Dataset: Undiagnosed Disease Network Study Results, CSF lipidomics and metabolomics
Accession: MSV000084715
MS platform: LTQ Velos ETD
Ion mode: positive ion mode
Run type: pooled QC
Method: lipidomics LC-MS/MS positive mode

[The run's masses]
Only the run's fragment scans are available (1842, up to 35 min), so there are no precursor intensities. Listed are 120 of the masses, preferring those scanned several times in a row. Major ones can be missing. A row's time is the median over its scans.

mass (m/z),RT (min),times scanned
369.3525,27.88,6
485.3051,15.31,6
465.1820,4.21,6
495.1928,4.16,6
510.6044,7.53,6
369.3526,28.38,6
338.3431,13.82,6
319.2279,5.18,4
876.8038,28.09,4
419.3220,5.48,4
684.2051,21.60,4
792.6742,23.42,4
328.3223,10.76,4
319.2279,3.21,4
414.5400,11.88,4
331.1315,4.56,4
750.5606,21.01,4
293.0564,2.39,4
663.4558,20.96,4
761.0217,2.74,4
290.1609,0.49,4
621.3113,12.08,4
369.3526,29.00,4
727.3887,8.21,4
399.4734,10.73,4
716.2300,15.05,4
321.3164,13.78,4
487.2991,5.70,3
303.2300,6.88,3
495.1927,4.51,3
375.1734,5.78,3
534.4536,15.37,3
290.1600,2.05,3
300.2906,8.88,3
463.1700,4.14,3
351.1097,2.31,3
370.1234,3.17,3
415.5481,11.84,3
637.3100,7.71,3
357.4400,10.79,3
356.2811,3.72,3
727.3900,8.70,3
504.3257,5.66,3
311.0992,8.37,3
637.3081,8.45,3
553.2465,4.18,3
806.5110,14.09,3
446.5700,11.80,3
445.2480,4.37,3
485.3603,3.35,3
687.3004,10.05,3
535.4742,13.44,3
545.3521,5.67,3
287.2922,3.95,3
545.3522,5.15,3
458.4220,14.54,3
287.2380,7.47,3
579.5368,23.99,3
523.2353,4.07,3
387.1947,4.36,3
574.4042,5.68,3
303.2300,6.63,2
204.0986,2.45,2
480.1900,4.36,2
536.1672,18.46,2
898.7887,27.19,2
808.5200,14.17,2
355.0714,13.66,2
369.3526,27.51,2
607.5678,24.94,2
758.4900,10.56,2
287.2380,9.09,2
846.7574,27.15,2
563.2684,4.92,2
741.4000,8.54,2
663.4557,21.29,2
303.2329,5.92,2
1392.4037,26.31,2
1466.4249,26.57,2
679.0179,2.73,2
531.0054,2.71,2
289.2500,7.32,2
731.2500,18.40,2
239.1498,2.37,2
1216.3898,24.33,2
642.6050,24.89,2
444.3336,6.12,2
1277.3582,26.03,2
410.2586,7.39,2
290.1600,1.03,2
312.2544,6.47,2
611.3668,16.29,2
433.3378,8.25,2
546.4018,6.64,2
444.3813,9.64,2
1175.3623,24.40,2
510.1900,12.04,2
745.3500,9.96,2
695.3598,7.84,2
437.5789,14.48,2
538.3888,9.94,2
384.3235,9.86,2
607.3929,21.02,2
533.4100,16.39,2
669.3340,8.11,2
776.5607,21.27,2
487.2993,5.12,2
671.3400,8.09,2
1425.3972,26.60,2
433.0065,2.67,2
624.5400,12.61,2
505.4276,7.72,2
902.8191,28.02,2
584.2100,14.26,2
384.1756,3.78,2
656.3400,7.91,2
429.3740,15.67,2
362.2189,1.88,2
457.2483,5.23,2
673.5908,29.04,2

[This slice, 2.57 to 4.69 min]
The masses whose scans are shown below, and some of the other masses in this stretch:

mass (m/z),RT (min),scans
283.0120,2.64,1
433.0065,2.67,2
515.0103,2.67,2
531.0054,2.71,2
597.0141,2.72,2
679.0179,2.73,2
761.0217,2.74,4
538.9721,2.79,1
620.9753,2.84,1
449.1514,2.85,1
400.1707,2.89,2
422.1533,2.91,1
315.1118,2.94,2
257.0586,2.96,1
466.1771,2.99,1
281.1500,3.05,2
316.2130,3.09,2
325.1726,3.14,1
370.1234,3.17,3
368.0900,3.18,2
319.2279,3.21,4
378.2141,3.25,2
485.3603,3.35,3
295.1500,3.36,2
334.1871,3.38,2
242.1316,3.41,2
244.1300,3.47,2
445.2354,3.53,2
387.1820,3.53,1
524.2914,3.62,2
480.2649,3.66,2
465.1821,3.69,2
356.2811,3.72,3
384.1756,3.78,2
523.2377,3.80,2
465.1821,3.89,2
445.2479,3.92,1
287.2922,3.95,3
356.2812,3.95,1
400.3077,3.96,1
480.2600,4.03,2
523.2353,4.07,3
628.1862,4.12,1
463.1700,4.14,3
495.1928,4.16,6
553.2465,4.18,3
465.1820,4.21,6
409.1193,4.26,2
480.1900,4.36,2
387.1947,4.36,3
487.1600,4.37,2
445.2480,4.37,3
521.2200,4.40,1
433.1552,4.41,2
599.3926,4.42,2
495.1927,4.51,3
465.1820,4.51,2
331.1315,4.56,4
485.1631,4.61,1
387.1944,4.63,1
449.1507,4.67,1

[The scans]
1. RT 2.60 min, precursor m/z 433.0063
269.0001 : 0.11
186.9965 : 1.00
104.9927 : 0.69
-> Reads as salt cluster ion (C10H15O10Na6+). (p = 0.87)

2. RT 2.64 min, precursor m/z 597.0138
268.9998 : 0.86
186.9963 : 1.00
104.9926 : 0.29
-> Reads as salt cluster ion (C14H21O14Na8+). (p = 0.94)

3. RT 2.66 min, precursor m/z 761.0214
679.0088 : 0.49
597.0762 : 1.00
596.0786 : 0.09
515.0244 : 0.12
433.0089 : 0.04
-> Reads as salt cluster ion (C18H27O18Na10+). This scan alone may not settle the call. (p = 0.84)

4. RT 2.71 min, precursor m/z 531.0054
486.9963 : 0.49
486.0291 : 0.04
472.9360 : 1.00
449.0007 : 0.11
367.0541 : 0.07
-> Reads as inorganic or metal-containing ion. This scan alone may not settle the call. (p = 0.78)

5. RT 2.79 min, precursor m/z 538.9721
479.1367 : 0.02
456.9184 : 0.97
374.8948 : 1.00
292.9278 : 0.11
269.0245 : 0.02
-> Reads as inorganic or metal-containing ion. This scan alone may not settle the call. (p = 0.78)

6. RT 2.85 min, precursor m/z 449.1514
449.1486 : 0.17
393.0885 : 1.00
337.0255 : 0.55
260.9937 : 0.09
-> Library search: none. Tentative formulas, best first: C20H25N4O6S+ 0.11. Neutral losses: C4H8 to 393.0885.

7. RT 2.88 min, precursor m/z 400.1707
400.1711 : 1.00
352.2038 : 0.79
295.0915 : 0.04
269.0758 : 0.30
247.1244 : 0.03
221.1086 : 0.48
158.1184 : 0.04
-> Neutral formula C21H25N3O3S ([M+H]+); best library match Quetiapine Sulfoxide, SMILES O=S1c2ccccc2N=C(N2CCN(CCOCCO)CC2)c2ccccc21. (Benzothiazepines).
Fragment ions:
  m/z 158.1184 C8H16NO2+
  m/z 221.1086 C15H13N2+
  m/z 247.1244 C17H15N2+
  m/z 269.0758 C15H13N2OS+
  m/z 295.0915 C17H15N2OS+
  m/z 352.2038 C21H26N3O2+
  m/z 400.1711 precursor

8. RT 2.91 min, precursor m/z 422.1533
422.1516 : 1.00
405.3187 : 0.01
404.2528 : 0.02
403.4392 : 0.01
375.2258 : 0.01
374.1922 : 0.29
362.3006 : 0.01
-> Comes out with scan 7, and together they fit one molecule, C21H25N3O3S, as [M+H]+ there and [M+Na]+ here. So this ion is probably C21H25N3NaO3S+.

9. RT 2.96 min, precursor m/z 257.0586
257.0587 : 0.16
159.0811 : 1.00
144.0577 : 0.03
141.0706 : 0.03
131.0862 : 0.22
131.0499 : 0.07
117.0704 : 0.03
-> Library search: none. Tentative formulas, best first: C11H14O5P+ 0.59; C12H14ClO4+ 0.30; C13H14KO3+ 0.11. Top candidate: [M+H]+ of C11H13O5P. Assuming C11H14O5P+: assigned ions: 159.0811 C11H11O+, 131.0862 C10H11+, 131.0499 C9H7O+. Neutral losses: H3PO4 to 159.0811.

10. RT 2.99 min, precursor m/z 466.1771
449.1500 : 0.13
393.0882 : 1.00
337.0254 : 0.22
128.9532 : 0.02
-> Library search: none. Tentative formulas, best first: C28H24N3O4+ 0.59. Assuming C28H24N3O4+: fragments: 449.1500 C28H21N2O4+, 393.0882 C24H13N2O4+. Neutral losses: NH3 to 449.1500.

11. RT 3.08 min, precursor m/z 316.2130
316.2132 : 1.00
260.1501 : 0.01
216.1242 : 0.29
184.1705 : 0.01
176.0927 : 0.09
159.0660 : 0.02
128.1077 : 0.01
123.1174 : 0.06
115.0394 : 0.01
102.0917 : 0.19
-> Tentatively COC(=O)CCC(=O)OCCN1C(C)(C)CC(O)CC1(C)C (C16H29NO5, [M+H]+). (p = 0.63).
Fragment ions:
  m/z 102.0917 C5H12NO+
  m/z 123.1174 C9H15+
  m/z 159.0660 C7H11O4+
  m/z 176.0927 C7H14NO4+
  m/z 184.1705 C11H22NO+
  m/z 216.1242 C10H18NO4+
  m/z 260.1501 C12H22NO5+
  m/z 316.2132 precursor
Structure candidates for C16H29NO5 [M+H]+, most likely first:
  COC(=O)CCC(=O)OCCN1C(C)(C)CC(O)CC1(C)C, p=63%
  C=C(CC(=O)OC)OOCCN1C(C)(C)CC(O)CC1(C)C, p=6%
  COC(=O)CCC(=O)OCCN1C(C)(C)CCC(O)C1(C)C, p=3%
  none of these, p=28%

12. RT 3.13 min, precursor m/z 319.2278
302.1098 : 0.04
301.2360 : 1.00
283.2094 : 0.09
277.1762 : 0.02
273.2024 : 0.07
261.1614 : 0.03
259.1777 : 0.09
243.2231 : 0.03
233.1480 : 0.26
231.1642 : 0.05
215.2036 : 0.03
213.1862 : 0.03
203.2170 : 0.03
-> Ion formula C20H31O3+; adduct and structure open. This scan alone may not settle the call. Some main peaks are unassigned, so the spectrum may be mixed.

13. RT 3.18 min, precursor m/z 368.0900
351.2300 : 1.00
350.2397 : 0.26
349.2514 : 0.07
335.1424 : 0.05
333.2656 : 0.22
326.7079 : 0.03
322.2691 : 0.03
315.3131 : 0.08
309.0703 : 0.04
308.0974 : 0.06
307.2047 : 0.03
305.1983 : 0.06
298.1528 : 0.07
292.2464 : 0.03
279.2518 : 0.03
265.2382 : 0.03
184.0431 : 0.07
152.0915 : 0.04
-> Ion formula C16H16F2N3O3S+; adduct and structure open. This scan alone may not settle the call.

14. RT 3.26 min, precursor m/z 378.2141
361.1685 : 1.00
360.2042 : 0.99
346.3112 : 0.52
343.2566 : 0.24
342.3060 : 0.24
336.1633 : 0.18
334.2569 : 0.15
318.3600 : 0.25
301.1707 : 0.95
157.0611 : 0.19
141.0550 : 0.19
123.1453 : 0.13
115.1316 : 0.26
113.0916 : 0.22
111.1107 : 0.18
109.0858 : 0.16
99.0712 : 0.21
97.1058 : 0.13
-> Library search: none. No confident formula. Neutral losses: H2O to 360.2042. Fragments with one fitting formula: 157.0611 C6H9N2O3+.

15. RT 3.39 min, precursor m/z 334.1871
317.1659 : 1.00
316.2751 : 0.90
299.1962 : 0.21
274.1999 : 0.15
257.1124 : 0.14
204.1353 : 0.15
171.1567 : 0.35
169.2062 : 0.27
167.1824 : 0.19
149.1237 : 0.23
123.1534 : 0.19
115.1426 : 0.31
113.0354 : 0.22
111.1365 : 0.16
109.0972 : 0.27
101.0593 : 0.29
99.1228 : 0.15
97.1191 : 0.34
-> Ion formula C15H28NO7+; adduct and structure open. This scan alone may not settle the call. Some main peaks are unassigned, so the spectrum may be mixed.

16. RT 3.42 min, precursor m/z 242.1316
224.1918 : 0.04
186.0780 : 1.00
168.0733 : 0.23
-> Ion formula C13H21ClNO+; adduct and structure open. This scan alone may not settle the call. Some main peaks are unassigned, so the spectrum may be mixed.

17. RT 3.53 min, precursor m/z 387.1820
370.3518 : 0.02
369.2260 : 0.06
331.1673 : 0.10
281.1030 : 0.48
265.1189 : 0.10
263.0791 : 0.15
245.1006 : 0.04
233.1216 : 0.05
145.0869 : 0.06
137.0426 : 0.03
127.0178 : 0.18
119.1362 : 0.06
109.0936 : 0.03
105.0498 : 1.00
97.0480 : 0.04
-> Ion formula probably C22H27O6+. This scan alone may not settle the call. Some main peaks are unassigned, so the spectrum may be mixed.

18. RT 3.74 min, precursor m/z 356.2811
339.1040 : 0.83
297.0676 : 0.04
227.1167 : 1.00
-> Ion formula C20H38NO4+; adduct and structure open. This scan alone may not settle the call.

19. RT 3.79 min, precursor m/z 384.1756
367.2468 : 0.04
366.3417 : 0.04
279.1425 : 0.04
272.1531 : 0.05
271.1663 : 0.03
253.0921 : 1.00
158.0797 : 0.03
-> C21H26N3O2S+; most likely C21H25N3O2S as [M+H]+. No structure assigned. (p = 0.74).
Fragment ions:
  m/z 253.0921 C16H15NS+•
  m/z 279.1425 C16H23O2S+

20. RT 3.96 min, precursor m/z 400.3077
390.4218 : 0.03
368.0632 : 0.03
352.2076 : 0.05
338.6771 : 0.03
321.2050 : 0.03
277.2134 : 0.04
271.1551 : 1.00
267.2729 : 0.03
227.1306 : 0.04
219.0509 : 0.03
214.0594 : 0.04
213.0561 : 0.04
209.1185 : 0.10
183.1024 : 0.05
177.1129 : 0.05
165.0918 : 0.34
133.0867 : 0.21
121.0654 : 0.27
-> [M+NH4]+ of C22H38O5; a weak lead is Triton X-45(n=4), CC(C)(C)CC(C)(C)c1ccc(OCCOCCOCCOCCO)cc1 or something close to it. (p = 0.52).
Fragment ions:
  m/z 121.0654 C8H9O+
  m/z 165.0918 C10H13O2+
  m/z 183.1024 C10H15O3+
  m/z 209.1185 C12H17O3+
  m/z 271.1551 C14H23O5+
Structure candidates for C22H38O5 [M+NH4]+, most likely first:
  Triton X-45(n=4), CC(C)(C)CC(C)(C)c1ccc(OCCOCCOCCOCCO)cc1, p=42%
  CCCCCC(C)(C)c1ccc(OCCOCCOCCOCCO)cc1, p=4%
  none of these, p=54%

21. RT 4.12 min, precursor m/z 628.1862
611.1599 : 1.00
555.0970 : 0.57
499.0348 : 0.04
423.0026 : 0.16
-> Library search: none. Tentative formulas, best first: C22H34N3O18+ 0.51; C25H35NNaO16+ 0.23; C20H39NO19P+ 0.17. Assuming C22H34N3O18+: peaks explained: 611.1599 C22H31N2O18+, 555.0970 C18H23N2O18+, 499.0348 C14H15N2O18+, 423.0026 C8H11N2O18+. Neutral losses: NH3 to 611.1599.

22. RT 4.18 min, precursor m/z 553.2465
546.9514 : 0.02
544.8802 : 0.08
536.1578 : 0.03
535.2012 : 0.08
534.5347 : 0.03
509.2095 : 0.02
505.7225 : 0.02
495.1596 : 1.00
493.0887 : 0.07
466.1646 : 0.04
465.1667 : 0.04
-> Ion formula probably C32H33N4O5+. Some main peaks are unassigned, so the spectrum may be mixed.

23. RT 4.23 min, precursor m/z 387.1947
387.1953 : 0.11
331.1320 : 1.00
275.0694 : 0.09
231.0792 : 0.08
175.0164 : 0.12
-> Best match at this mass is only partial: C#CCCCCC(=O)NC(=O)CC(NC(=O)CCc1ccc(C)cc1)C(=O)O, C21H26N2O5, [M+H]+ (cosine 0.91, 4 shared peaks). Tentative formulas, best first: C19H32O6P+ 0.54; C24H28NaO3+ 0.09. Top candidate: [M+H]+ of C19H31O6P. Assuming C19H32O6P+: peaks explained: 331.1320 C15H24O6P+, 275.0694 C11H16O6P+, 231.0792 C10H16O4P+, 175.0164 C6H8O4P+. Neutral losses: C4H8 to 331.1320.

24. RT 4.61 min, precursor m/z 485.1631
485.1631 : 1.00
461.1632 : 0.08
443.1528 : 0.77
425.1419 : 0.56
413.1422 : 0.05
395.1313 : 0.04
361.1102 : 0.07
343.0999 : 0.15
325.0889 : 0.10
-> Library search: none. No confident formula. Neutral losses: C2H2O to 443.1528, C2H4O2 to 425.1419.

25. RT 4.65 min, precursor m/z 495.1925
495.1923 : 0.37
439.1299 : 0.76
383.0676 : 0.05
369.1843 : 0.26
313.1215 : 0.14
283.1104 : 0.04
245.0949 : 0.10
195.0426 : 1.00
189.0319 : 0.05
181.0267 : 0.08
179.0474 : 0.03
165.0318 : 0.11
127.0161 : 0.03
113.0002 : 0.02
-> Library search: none. Tentative formulas, best first: C21H37O9P2+ 0.67. Top candidate: [M+H]+ of C21H36O9P2. Assuming C21H37O9P2+: assigned product ions: 439.1299 C17H29O9P2+, 383.0676 C13H21O9P2+, 369.1843 C19H30O5P+, 313.1215 C15H22O5P+, 283.1104 C14H20O4P+, 245.0949 C11H18O4P+, 195.0426 C6H12O5P+, 189.0319 C7H10O4P+, 181.0267 C5H10O5P+, 165.0318 C5H10O4P+. Neutral losses: C4H8 to 439.1299.

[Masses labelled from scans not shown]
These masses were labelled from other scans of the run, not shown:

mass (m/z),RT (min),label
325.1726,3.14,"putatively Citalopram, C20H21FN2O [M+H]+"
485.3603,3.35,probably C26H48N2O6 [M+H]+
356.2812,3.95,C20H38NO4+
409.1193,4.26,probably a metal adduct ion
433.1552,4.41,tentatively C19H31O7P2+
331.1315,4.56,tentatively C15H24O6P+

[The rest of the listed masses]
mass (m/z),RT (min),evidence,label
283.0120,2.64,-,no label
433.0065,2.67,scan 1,probably a salt cluster ion
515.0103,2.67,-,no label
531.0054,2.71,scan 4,probably an inorganic or metal-containing ion
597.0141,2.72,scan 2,probably a salt cluster ion
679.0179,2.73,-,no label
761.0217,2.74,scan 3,probably a salt cluster ion
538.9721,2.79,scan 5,probably an inorganic or metal-containing ion
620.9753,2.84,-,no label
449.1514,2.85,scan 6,no label
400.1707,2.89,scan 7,"putatively Quetiapine Sulfoxide, C21H25N3O3S [M+H]+"
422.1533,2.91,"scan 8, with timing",probably [M+Na]+ of the molecule that gives 400.1707 (putatively Quetiapine Sulfoxide)
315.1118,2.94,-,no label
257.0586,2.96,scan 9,no label
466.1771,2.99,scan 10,no label
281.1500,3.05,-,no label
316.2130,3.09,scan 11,"tentatively COC(=O)CCC(=O)OCCN1C(C)(C)CC(O)CC1(C)C, C16H29NO5 [M+H]+, usually a lab contaminant"
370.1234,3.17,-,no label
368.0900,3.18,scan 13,probably C16H16F2N3O3S+
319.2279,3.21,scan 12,probably C20H31O3+ (the spectrum may be mixed)
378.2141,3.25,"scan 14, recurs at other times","no label (perhaps background, or a peak's tail)"
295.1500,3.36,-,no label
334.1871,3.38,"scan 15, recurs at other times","probably C15H28NO7+ (the spectrum may be mixed) (perhaps background, or a peak's tail)"
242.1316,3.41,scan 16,probably C13H21ClNO+ (the spectrum may be mixed)
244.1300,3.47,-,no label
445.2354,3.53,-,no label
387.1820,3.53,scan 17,tentatively C22H27O6+ (the spectrum may be mixed)
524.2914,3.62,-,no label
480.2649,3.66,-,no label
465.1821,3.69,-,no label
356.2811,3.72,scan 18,probably C20H38NO4+
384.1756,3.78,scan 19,probably C21H25N3O2S [M+H]+
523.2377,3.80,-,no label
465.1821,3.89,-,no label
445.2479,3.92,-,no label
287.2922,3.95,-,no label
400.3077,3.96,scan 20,"tentatively Triton X-45(n=4) or an isomer, C22H38O5 [M+NH4]+, usually a lab contaminant"
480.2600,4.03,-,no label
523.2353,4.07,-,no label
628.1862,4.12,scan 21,no label
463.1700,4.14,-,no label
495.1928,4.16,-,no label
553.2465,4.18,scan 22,tentatively C32H33N4O5+ (the spectrum may be mixed)
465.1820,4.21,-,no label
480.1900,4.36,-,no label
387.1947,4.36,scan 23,no label
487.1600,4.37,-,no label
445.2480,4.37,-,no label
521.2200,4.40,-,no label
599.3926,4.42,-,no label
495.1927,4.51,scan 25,no label
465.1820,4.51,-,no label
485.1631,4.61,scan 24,no label
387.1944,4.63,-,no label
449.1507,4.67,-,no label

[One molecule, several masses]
- At 2.89 min, 2 masses probably come from one molecule, putatively Quetiapine Sulfoxide (C21H25N3O3S): 400.1707 [M+H]+ and 422.1533 [M+Na]+.